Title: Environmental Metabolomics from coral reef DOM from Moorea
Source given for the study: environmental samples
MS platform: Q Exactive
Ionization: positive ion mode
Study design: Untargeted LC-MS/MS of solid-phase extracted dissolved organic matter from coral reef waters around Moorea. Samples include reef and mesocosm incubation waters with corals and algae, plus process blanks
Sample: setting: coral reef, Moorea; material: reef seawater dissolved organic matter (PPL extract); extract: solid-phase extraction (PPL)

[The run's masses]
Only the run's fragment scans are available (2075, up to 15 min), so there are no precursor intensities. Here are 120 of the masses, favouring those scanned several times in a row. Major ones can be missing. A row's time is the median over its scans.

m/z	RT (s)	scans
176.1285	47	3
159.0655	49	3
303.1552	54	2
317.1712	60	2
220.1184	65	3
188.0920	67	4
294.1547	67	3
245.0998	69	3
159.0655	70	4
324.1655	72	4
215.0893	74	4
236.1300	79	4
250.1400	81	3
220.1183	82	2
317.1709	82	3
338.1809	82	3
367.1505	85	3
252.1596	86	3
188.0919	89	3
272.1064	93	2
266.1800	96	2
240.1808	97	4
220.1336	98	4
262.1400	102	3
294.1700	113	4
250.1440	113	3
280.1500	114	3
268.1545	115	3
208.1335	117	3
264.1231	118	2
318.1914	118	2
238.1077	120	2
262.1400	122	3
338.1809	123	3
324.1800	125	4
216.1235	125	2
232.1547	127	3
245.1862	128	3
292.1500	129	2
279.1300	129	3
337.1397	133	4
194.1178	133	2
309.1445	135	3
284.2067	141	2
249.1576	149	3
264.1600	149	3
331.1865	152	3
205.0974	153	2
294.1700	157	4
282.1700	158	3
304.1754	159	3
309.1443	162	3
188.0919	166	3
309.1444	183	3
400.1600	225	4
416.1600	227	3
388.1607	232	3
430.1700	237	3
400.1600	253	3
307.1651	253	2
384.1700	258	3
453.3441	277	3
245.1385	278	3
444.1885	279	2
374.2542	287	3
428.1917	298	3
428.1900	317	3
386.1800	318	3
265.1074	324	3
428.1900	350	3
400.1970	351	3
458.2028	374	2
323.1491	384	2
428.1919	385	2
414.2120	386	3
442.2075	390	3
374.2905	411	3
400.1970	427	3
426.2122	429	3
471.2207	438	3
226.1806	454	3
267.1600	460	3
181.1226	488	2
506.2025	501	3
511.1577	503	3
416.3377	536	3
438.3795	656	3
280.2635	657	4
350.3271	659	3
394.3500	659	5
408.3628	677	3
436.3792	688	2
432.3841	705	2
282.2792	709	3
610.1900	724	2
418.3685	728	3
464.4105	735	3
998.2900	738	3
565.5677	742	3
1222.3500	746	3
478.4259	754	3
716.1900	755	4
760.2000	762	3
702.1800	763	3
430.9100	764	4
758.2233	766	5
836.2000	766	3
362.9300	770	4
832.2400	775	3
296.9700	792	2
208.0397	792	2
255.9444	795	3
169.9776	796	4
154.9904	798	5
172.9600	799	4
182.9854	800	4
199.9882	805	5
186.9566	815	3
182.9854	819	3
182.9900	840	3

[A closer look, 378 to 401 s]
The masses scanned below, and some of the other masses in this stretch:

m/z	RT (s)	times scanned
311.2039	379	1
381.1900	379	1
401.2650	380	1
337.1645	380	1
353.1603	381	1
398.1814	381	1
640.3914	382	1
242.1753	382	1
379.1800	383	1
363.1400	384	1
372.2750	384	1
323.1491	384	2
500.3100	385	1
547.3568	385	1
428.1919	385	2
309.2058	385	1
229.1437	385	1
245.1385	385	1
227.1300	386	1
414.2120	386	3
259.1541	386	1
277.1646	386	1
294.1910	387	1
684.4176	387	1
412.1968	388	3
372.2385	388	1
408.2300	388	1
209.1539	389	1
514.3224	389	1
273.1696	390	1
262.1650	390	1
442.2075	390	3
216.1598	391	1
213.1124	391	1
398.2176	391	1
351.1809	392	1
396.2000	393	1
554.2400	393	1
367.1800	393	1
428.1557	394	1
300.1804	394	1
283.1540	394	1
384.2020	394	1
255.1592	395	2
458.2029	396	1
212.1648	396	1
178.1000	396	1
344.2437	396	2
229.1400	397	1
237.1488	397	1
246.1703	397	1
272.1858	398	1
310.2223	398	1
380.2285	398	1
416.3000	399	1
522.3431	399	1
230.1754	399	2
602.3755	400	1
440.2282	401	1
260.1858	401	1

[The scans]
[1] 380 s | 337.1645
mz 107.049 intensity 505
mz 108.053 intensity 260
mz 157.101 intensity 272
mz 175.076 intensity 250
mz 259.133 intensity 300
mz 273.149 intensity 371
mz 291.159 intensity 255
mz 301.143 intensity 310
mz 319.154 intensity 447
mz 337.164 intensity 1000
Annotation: C18H25O6+; most likely C18H24O6 as [M+H]+. No structure assigned.
Peak assignments: 337.164 precursor; 319.154 C18H23O5+ (H2O lost); 301.143 C18H21O4+ (2 H2O lost); 291.159 C17H23O4+ (CH2O2 lost); 273.149 C17H21O3+ (CH2O2 + H2O lost); 259.133 C16H19O3+ (C2H6O3 lost); 175.076 C11H11O2+; 157.101 C12H13+; 107.049 C7H7O+

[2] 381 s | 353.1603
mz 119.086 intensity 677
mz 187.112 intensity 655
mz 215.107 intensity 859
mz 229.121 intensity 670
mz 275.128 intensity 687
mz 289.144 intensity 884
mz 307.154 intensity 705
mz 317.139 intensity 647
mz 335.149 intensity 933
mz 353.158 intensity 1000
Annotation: C18H25O7+; most likely C18H24O7 as [M+H]+. No structure assigned.
Peak assignments: 353.158 precursor; 335.149 C18H23O6+ (H2O lost); 317.139 C18H21O5+ (2 H2O lost); 307.154 C17H23O5+ (CH2O2 lost); 289.144 C17H21O4+ (CH2O2 + H2O lost); 275.128 C16H19O4+ (C2H6O3 lost); 215.107 C14H15O2+; 187.112 C13H15O+; 119.086 C9H11+

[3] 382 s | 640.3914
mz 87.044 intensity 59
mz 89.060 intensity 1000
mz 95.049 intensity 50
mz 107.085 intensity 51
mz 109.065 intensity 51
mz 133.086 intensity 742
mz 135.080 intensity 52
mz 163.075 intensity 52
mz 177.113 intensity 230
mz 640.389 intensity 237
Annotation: By mass alone: 133.086 C6H13O3+, 109.065 C7H9O+, 107.085 C8H11+, 95.049 C6H7O+, 89.060 C4H9O2+, 87.044 C4H7O2+. Commonly read as 133.086 (polyethylene glycol unit), 89.060 (polyethylene glycol unit), though other structures fit. No confident formula. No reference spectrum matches.

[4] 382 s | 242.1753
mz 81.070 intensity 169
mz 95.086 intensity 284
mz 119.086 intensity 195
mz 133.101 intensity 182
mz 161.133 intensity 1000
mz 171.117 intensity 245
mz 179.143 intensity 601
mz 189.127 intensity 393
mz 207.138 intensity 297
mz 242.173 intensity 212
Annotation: Ion formula C13H24NO3+; adduct and structure open.
Peak assignments: 242.173 precursor; 207.138 C13H19O2+ (H2O + NH3 lost); 189.127 C13H17O+ (2 H2O + NH3 lost); 179.143 C12H19O+ (CH5NO2 lost); 171.117 C13H15+; 161.133 C12H17+; 133.101 C10H13+; 119.086 C9H11+; 95.086 C7H11+; 81.070 C6H9+

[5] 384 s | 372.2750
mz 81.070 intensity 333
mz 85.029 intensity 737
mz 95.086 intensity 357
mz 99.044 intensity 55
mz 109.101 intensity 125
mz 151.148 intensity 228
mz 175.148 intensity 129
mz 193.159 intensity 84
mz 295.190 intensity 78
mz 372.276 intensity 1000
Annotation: acylcarnitine; CAR 13:1;O; C20H37NO5; [M+H]+.
Peak assignments: 372.276 precursor; 295.190 C17H27O4+; 193.159 C13H21O+; 175.148 C13H19+; 151.148 C11H19+; 109.101 C8H13+; 99.044 C5H7O2+; 95.086 C7H11+; 85.029 C4H5O2+; 81.070 C6H9+

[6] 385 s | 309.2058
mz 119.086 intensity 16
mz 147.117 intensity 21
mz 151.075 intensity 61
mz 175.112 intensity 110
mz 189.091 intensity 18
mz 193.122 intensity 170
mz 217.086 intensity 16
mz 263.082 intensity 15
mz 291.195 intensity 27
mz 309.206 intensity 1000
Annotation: Ion formula C18H29O4+; adduct and structure open.
Peak assignments: 309.206 precursor; 291.195 C18H27O3+ (H2O lost); 193.122 C12H17O2+; 175.112 C12H15O+; 151.075 C9H11O2+; 147.117 C11H15+; 119.086 C9H11+

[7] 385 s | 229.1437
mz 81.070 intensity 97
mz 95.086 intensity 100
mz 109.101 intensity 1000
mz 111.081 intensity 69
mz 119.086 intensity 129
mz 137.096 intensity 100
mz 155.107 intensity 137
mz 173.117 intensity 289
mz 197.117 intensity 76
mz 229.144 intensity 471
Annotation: C12H21O4+; most likely C12H20O4 as [M+H]+. No structure assigned.
Peak assignments: 229.144 precursor; 197.117 C11H17O3+ (CH4O lost); 173.117 C9H17O3+ (C3H4O lost); 155.107 C9H15O2+ (C3H6O2 lost); 137.096 C9H13O+ (C3H8O3 lost); 119.086 C9H11+; 111.081 C7H11O+; 109.101 C8H13+; 95.086 C7H11+; 81.070 C6H9+

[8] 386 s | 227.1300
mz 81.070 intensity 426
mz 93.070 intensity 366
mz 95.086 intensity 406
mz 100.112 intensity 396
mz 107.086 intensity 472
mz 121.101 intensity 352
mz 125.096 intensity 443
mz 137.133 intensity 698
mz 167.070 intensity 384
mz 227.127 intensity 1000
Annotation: Ion formula C12H19O4+; adduct and structure open.
Peak assignments: 227.127 precursor; 167.070 C9H11O3+ (C3H8O lost); 137.133 C10H17+ (C2H2O4 lost); 125.096 C8H13O+; 121.101 C9H13+; 107.086 C8H11+; 95.086 C7H11+; 93.070 C7H9+; 81.070 C6H9+

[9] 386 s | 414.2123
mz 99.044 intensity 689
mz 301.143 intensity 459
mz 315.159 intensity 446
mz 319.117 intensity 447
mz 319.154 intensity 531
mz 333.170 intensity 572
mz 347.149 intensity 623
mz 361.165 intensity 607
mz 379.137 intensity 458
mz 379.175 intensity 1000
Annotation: Ion formula C20H32NO8+; adduct and structure open.
Peak assignments: 379.175 C20H27O7+ (H2O + NH3 lost); 361.165 C20H25O6+ (2 H2O + NH3 lost); 347.149 C19H23O6+; 333.170 C19H25O5+; 319.154 C18H23O5+; 319.117 C17H19O6+; 315.159 C19H23O4+; 301.143 C18H21O4+; 99.044 C5H7O2+

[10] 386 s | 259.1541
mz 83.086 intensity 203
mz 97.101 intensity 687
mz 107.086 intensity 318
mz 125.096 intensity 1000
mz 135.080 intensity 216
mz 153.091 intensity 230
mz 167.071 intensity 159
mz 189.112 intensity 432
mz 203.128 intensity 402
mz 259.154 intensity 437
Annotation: Ion formula C13H23O5+; adduct and structure open.
Structure candidates for C13H22O5 [M+H]+, most likely first: O=C(O)CCCCCCCC(=O)OCC=CCO (in silico): 6%; 10-(oxiran-2-ylmethoxy)-10-oxodecanoic acid, O=C(O)CCCCCCCCC(=O)OCC1CO1: 6%; none of these: 88%
Peak assignments: 259.154 precursor; 203.128 C10H19O4+ (C3H4O lost); 189.112 C9H17O4+ (C4H6O lost); 153.091 C9H13O2+; 135.080 C9H11O+; 125.096 C8H13O+; 107.086 C8H11+; 97.101 C7H13+; 83.086 C6H11+

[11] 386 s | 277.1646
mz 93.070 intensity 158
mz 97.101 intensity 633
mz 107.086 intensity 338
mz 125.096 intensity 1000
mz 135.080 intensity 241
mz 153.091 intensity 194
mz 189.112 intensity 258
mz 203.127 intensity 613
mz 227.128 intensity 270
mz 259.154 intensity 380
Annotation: C13H25O6+; most likely C13H24O6 as [M+H]+. No structure assigned.
Structure candidates for C13H24O6 [M+H]+, most likely first: 9-O-(2,3-dihydroxypropyl) 1-O-methyl nonanedioate, COC(=O)CCCCCCCC(=O)OCC(O)CO (in silico): 7%; none of these: 93%
Peak assignments: 259.154 C13H23O5+ (H2O lost); 227.128 C12H19O4+; 203.127 C10H19O4+ (C3H6O2 lost); 189.112 C9H17O4+ (C4H8O2 lost); 135.080 C9H11O+; 125.096 C8H13O+; 107.086 C8H11+; 97.101 C7H13+; 93.070 C7H9+

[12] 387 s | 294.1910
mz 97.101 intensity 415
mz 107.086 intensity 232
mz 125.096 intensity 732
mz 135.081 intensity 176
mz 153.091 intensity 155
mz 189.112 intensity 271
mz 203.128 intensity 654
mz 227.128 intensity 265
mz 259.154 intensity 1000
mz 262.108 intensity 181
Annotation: Comes out with scan 11, and the two masses fit one molecule, C13H24O6, as [M+H]+ there and [M+NH4]+ here. So this ion is probably C13H28NO6+.
Peak assignments: 259.154 C13H23O5+ (H2O + NH3 lost); 227.128 C12H19O4+; 203.128 C10H19O4+ (C3H9NO2 lost); 189.112 C9H17O4+; 153.091 C9H13O2+; 135.081 C9H11O+; 125.096 C8H13O+; 107.086 C8H11+; 97.101 C7H13+

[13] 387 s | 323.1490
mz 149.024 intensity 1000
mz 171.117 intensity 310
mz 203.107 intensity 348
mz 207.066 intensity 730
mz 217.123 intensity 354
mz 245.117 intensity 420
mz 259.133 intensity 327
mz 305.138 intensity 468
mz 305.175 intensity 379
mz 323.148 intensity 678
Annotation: C17H23O6+; most likely C17H22O6 as [M+H]+. No structure assigned.
Peak assignments: 323.148 precursor; 305.138 C17H21O5+ (H2O lost); 259.133 C16H19O3+ (CH2O2 + H2O lost); 245.117 C15H17O3+ (C2H6O3 lost); 217.123 C14H17O2+; 207.066 C11H11O4+; 203.107 C13H15O2+; 171.117 C13H15+; 149.024 C8H5O3+

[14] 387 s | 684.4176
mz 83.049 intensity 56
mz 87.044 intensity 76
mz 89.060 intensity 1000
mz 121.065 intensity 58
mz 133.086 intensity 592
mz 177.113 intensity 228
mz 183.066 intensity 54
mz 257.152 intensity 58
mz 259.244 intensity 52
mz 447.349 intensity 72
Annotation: By mass alone: 133.086 C6H13O3+, 121.065 C8H9O+, 89.060 C4H9O2+, 87.044 C4H7O2+, 83.049 C5H7O+. Commonly read as 133.086 (polyethylene glycol unit), 89.060 (polyethylene glycol unit), though other structures fit. No confident formula. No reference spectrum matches.

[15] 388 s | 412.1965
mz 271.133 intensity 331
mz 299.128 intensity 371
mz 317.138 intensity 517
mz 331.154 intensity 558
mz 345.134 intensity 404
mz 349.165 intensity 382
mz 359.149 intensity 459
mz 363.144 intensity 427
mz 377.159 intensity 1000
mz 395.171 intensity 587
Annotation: C20H30NO8+; most likely C20H26O8 as [M+NH4]+. No structure assigned.
Peak assignments: 395.171 C20H27O8+ (NH3 lost); 377.159 C20H25O7+ (H2O + NH3 lost); 363.144 C19H23O7+; 359.149 C20H23O6+ (2 H2O + NH3 lost); 349.165 C19H25O6+ (CH5NO2 lost); 345.134 C19H21O6+; 331.154 C19H23O5+; 317.138 C18H21O5+; 299.128 C18H19O4+; 271.133 C17H19O3+

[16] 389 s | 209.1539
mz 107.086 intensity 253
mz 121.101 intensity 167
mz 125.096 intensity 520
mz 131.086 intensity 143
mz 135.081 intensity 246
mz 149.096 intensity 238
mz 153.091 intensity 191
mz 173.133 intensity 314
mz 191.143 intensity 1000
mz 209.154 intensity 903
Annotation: Ion formula C13H21O2+; adduct and structure open.
Peak assignments: 209.154 precursor; 191.143 C13H19O+ (H2O lost); 173.133 C13H17+ (2 H2O lost); 153.091 C9H13O2+ (C4H8 lost); 149.096 C10H13O+ (C3H8O lost); 135.081 C9H11O+ (C4H10O lost); 131.086 C10H11+; 125.096 C8H13O+ (C5H8O lost); 121.101 C9H13+ (C4H8O2 lost); 107.086 C8H11+

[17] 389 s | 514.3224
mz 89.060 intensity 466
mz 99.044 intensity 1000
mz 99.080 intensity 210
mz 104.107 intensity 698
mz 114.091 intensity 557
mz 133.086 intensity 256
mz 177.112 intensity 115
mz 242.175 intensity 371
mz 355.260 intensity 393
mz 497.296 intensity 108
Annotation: Ion formula C23H48NO11+; adduct and structure open.
Peak assignments: 497.296 C23H45O11+ (NH3 lost); 242.175 C13H24NO3+; 177.112 C8H17O4+; 133.086 C6H13O3+; 99.080 C6H11O+; 99.044 C5H7O2+; 89.060 C4H9O2+

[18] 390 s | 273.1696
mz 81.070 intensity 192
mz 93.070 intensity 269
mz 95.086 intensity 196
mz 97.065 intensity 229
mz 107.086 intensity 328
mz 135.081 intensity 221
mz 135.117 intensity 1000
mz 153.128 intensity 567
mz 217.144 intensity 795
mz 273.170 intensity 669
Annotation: C14H25O5+; most likely C14H24O5 as [M+H]+. No structure assigned.
Peak assignments: 273.170 precursor; 217.144 C11H21O4+ (C3H4O lost); 153.128 C10H17O+; 135.117 C10H15+; 135.081 C9H11O+; 107.086 C8H11+; 97.065 C6H9O+; 95.086 C7H11+; 93.070 C7H9+; 81.070 C6H9+

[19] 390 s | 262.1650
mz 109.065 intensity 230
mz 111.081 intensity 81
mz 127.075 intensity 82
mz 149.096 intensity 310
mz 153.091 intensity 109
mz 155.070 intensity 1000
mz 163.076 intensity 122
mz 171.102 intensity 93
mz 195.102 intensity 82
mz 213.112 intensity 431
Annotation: C12H24NO5+; most likely C12H20O5 as [M+NH4]+. No structure assigned.
Peak assignments: 213.112 C11H17O4+; 195.102 C11H15O3+; 171.102 C9H15O3+ (C3H9NO2 lost); 163.076 C10H11O2+; 153.091 C9H13O2+; 149.096 C10H13O+; 127.075 C7H11O2+; 111.081 C7H11O+; 109.065 C7H9O+

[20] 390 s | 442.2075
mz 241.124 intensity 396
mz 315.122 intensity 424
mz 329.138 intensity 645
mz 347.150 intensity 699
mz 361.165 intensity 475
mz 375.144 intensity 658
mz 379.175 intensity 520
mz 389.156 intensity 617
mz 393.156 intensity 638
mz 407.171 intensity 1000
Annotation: Ion formula C21H32NO9+; adduct and structure open.
Peak assignments: 407.171 C21H27O8+ (H2O + NH3 lost); 379.175 C20H27O7+ (CH5NO2 lost); 375.144 C20H23O7+; 361.165 C20H25O6+; 347.150 C19H23O6+; 329.138 C19H21O5+; 315.122 C18H19O5+

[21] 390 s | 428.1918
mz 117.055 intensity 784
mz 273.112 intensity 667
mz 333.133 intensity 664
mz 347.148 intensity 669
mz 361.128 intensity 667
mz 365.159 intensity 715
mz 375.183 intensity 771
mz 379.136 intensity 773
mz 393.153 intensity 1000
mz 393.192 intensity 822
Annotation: C20H30NO9+; most likely C20H26O9 as [M+NH4]+. No structure assigned.
Peak assignments: 365.159 C19H25O7+ (CH5NO2 lost); 361.128 C19H21O7+; 347.148 C19H23O6+; 333.133 C18H21O6+; 117.055 C5H9O3+

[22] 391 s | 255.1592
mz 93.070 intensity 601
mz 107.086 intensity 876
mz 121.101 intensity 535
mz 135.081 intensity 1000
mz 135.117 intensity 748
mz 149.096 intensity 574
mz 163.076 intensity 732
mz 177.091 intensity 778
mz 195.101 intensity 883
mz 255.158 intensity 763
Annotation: C14H23O4+; most likely C14H22O4 as [M+H]+. No structure assigned.
Peak assignments: 255.158 precursor; 195.101 C11H15O3+ (C3H8O lost); 177.091 C11H13O2+; 149.096 C10H13O+; 135.117 C10H15+; 135.081 C9H11O+; 121.101 C9H13+; 107.086 C8H11+; 93.070 C7H9+

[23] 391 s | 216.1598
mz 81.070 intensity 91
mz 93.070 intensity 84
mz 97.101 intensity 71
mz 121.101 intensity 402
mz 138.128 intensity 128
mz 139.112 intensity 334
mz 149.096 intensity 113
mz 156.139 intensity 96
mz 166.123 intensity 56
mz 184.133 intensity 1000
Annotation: C11H22NO3+; most likely C11H21NO3 as [M+H]+. No structure assigned.
Peak assignments: 184.133 C10H18NO2+ (CH4O lost); 166.123 C10H16NO+; 156.139 C9H18NO+ (C2H4O2 lost); 149.096 C10H13O+; 139.112 C9H15O+ (C2H7NO2 lost); 138.128 C9H16N+ (C2H6O3 lost); 121.101 C9H13+; 97.101 C7H13+; 93.070 C7H9+; 81.070 C6H9+

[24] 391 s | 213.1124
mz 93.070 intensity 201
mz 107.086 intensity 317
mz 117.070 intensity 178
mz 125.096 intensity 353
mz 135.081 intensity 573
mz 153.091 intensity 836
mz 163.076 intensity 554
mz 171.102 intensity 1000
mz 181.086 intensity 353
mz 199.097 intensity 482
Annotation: Ion formula C11H17O4+; adduct and structure open.
Peak assignments: 199.097 C10H15O4+ (CH2 lost); 181.086 C10H13O3+ (CH4O lost); 171.102 C9H15O3+ (C2H2O lost); 163.076 C10H11O2+; 153.091 C9H13O2+ (C2H4O2 lost); 135.081 C9H11O+ (C2H6O3 lost); 125.096 C8H13O+ (C3H4O3 lost); 117.070 C9H9+; 107.086 C8H11+; 93.070 C7H9+

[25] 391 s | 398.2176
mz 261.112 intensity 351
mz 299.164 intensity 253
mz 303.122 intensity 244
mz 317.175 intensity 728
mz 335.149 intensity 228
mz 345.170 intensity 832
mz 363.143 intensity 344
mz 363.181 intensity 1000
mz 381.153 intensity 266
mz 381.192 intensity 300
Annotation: C20H32NO7+; most likely C20H28O7 as [M+NH4]+. No structure assigned.
Peak assignments: 381.192 C20H29O7+ (NH3 lost); 363.181 C20H27O6+ (H2O + NH3 lost); 345.170 C20H25O5+ (2 H2O + NH3 lost); 335.149 C18H23O6+; 317.175 C19H25O4+; 303.122 C17H19O5+; 299.164 C19H23O3+

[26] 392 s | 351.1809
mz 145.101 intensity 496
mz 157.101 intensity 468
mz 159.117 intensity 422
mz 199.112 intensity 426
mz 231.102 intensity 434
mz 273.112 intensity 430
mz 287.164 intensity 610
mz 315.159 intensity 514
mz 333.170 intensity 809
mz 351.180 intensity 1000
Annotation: Ion formula C19H27O6+; adduct and structure open.
Peak assignments: 351.180 precursor; 333.170 C19H25O5+ (H2O lost); 315.159 C19H23O4+ (2 H2O lost); 287.164 C18H23O3+ (CH2O2 + H2O lost); 273.112 C16H17O4+; 231.102 C14H15O3+; 199.112 C14H15O+; 159.117 C12H15+; 157.101 C12H13+; 145.101 C11H13+

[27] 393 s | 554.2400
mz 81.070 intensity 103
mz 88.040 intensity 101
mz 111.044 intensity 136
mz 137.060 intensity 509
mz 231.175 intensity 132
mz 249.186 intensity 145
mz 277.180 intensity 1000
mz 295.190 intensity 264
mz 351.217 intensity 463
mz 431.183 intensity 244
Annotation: By mass alone: 137.060 C8H9O2+, 111.044 C6H7O2+, 88.040 C3H6NO2+, 81.070 C6H9+. No confident formula. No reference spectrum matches.

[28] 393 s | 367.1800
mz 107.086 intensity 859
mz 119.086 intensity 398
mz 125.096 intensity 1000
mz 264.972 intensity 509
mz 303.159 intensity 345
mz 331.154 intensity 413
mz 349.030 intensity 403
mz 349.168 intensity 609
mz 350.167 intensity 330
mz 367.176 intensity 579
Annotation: By mass alone: 125.096 C8H13O+, 119.086 C9H11+, 107.086 C8H11+. No confident formula. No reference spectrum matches.

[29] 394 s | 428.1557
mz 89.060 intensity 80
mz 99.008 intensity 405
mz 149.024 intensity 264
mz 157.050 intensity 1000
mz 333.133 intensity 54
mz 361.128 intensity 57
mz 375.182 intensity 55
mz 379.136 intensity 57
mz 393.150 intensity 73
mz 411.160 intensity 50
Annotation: Formula candidates: C19H26NO10+, score 0.74. Top candidate: [M+NH4]+ of C19H22O10. Under C19H26NO10+: assigned product ions: 333.133 C18H21O6+, 157.050 C7H9O4+, 149.024 C8H5O3+, 99.008 C4H3O3+, 89.060 C4H9O2+. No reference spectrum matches.

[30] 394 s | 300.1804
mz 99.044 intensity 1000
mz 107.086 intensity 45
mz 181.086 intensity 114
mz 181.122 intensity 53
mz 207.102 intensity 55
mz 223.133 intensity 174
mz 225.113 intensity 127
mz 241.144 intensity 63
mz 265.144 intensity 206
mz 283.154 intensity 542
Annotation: C15H26NO5+; most likely C15H22O5 as [M+NH4]+. No structure assigned.
Peak assignments: 283.154 C15H23O5+ (NH3 lost); 265.144 C15H21O4+ (H2O + NH3 lost); 241.144 C13H21O4+ (C2H5NO lost); 225.113 C12H17O4+ (C3H9NO lost); 223.133 C13H19O3+ (C2H7NO2 lost); 207.102 C12H15O3+; 181.122 C11H17O2+; 181.086 C10H13O3+; 107.086 C8H11+; 99.044 C5H7O2+

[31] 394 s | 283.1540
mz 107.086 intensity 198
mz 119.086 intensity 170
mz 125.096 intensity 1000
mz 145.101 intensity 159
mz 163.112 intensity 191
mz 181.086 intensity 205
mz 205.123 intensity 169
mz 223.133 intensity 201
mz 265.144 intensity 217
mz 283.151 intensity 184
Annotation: Appears at about the same time as scan 30, and the two masses fit one molecule, C15H22O5, as [M+NH4]+ there and [M+H]+ here. So this ion is probably C15H23O5+.
Peak assignments: 283.151 precursor; 265.144 C15H21O4+ (H2O lost); 223.133 C13H19O3+ (C2H4O2 lost); 205.123 C13H17O2+ (C2H6O3 lost); 181.086 C10H13O3+; 163.112 C11H15O+; 145.101 C11H13+; 125.096 C8H13O+; 119.086 C9H11+; 107.086 C8H11+

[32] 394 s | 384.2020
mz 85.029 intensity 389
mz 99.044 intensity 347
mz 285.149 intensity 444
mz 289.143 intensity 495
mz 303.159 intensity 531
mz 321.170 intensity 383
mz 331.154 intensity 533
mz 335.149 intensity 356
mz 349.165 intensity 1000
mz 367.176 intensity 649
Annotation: Ion formula C19H30NO7+; adduct and structure open.
Peak assignments: 367.176 C19H27O7+ (NH3 lost); 349.165 C19H25O6+ (H2O + NH3 lost); 335.149 C18H23O6+; 331.154 C19H23O5+ (2 H2O + NH3 lost); 321.170 C18H25O5+ (CH5NO2 lost); 303.159 C18H23O4+; 289.143 C17H21O4+; 285.149 C18H21O3+; 99.044 C5H7O2+; 85.029 C4H5O2+

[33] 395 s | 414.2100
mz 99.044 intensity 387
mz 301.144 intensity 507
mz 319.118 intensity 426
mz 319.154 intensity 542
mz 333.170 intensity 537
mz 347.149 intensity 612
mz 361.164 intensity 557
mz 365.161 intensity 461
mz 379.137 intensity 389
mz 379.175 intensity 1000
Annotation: By mass alone: 99.044 C5H7O2+. No confident formula. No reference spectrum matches.

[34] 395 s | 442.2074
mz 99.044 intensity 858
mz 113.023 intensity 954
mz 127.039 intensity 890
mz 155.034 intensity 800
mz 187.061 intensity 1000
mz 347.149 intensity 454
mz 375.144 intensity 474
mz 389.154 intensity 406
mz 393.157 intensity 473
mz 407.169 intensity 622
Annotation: Ion formula C21H32NO9+; adduct and structure open.
Peak assignments: 375.144 C20H23O7+; 347.149 C19H23O6+; 187.061 C8H11O5+; 155.034 C7H7O4+; 127.039 C6H7O3+; 113.023 C5H5O3+; 99.044 C5H7O2+

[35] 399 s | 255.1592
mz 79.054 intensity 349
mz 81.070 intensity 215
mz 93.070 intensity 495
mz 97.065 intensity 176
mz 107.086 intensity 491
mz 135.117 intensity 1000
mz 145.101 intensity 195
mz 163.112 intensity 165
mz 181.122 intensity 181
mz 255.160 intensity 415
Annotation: Ion formula C14H23O4+; adduct and structure open.
Peak assignments: 255.160 precursor; 181.122 C11H17O2+ (C3H6O2 lost); 163.112 C11H15O+ (C3H8O3 lost); 145.101 C11H13+; 135.117 C10H15+; 107.086 C8H11+; 97.065 C6H9O+; 93.070 C7H9+; 81.070 C6H9+; 79.054 C6H7+

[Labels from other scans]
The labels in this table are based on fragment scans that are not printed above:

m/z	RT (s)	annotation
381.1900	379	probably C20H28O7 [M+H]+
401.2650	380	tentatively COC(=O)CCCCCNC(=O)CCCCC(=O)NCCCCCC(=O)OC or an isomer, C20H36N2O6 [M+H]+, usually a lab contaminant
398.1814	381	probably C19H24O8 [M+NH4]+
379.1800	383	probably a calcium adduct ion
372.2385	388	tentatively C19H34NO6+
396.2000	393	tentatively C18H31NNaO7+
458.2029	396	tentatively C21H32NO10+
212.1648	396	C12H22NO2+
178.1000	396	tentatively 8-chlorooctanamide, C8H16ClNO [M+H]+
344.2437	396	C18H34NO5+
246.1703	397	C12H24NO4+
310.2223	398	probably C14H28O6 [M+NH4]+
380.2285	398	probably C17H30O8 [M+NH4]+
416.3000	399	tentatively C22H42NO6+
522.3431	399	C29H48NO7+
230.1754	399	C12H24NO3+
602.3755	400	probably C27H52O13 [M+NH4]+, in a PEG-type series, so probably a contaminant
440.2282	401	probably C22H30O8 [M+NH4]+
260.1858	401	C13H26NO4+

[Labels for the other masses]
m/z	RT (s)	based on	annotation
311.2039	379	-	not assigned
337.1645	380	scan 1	probably C18H24O6 [M+H]+
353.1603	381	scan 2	probably C18H24O7 [M+H]+
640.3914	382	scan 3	not assigned
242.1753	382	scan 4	C13H24NO3+
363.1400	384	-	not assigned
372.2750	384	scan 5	CAR 13:1;O, C20H37NO5 [M+H]+
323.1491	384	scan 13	probably C17H22O6 [M+H]+
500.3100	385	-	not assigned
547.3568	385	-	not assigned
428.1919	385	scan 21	probably C20H26O9 [M+NH4]+
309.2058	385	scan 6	C18H29O4+
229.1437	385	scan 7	probably C12H20O4 [M+H]+
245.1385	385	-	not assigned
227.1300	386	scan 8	C12H19O4+
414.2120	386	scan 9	C20H32NO8+
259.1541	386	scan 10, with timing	probably [M+H-H2O]+ of the molecule that gives 277.1646 (C13H24O6)
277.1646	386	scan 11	probably C13H24O6 [M+H]+
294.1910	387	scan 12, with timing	probably [M+NH4]+ of the molecule that gives 277.1646 (C13H24O6)
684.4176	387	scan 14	not assigned
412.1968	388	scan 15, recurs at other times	probably C20H26O8 [M+NH4]+ (perhaps background, or a peak's tail)
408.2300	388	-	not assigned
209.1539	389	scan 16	C13H21O2+
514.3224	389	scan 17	C23H48NO11+
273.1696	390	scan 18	probably C14H24O5 [M+H]+
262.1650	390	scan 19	probably C12H20O5 [M+NH4]+
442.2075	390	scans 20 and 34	C21H32NO9+
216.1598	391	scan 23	probably C11H21NO3 [M+H]+
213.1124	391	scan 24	C11H17O4+
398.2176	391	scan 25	probably C20H28O7 [M+NH4]+
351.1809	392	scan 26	C19H27O6+
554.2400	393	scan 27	not assigned
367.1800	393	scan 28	not assigned
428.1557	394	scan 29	not assigned
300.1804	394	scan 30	probably C15H22O5 [M+NH4]+
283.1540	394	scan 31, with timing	probably [M+H]+ of the molecule that gives 300.1804 (C15H22O5)
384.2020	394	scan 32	C19H30NO7+
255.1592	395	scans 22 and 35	probably C14H22O4 [M+H]+
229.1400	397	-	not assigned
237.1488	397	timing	probably [M+H-H2O]+ of the molecule that gives 255.1592 (C14H22O4)
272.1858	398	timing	probably [M+NH4]+ of the molecule that gives 255.1592 (C14H22O4)

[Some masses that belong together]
- At 386 s, 3 masses probably come from one molecule, C13H24O6: 277.1646 [M+H]+, 294.1910 [M+NH4]+ and 259.1541 [M+H-H2O]+.
- At 394 s, 2 masses probably come from one molecule, C15H22O5: 300.1804 [M+NH4]+ and 283.1540 [M+H]+.
- At 395 s, 3 masses probably come from one molecule, C14H22O4: 255.1592 [M+H]+, 272.1858 [M+NH4]+ and 237.1488 [M+H-H2O]+.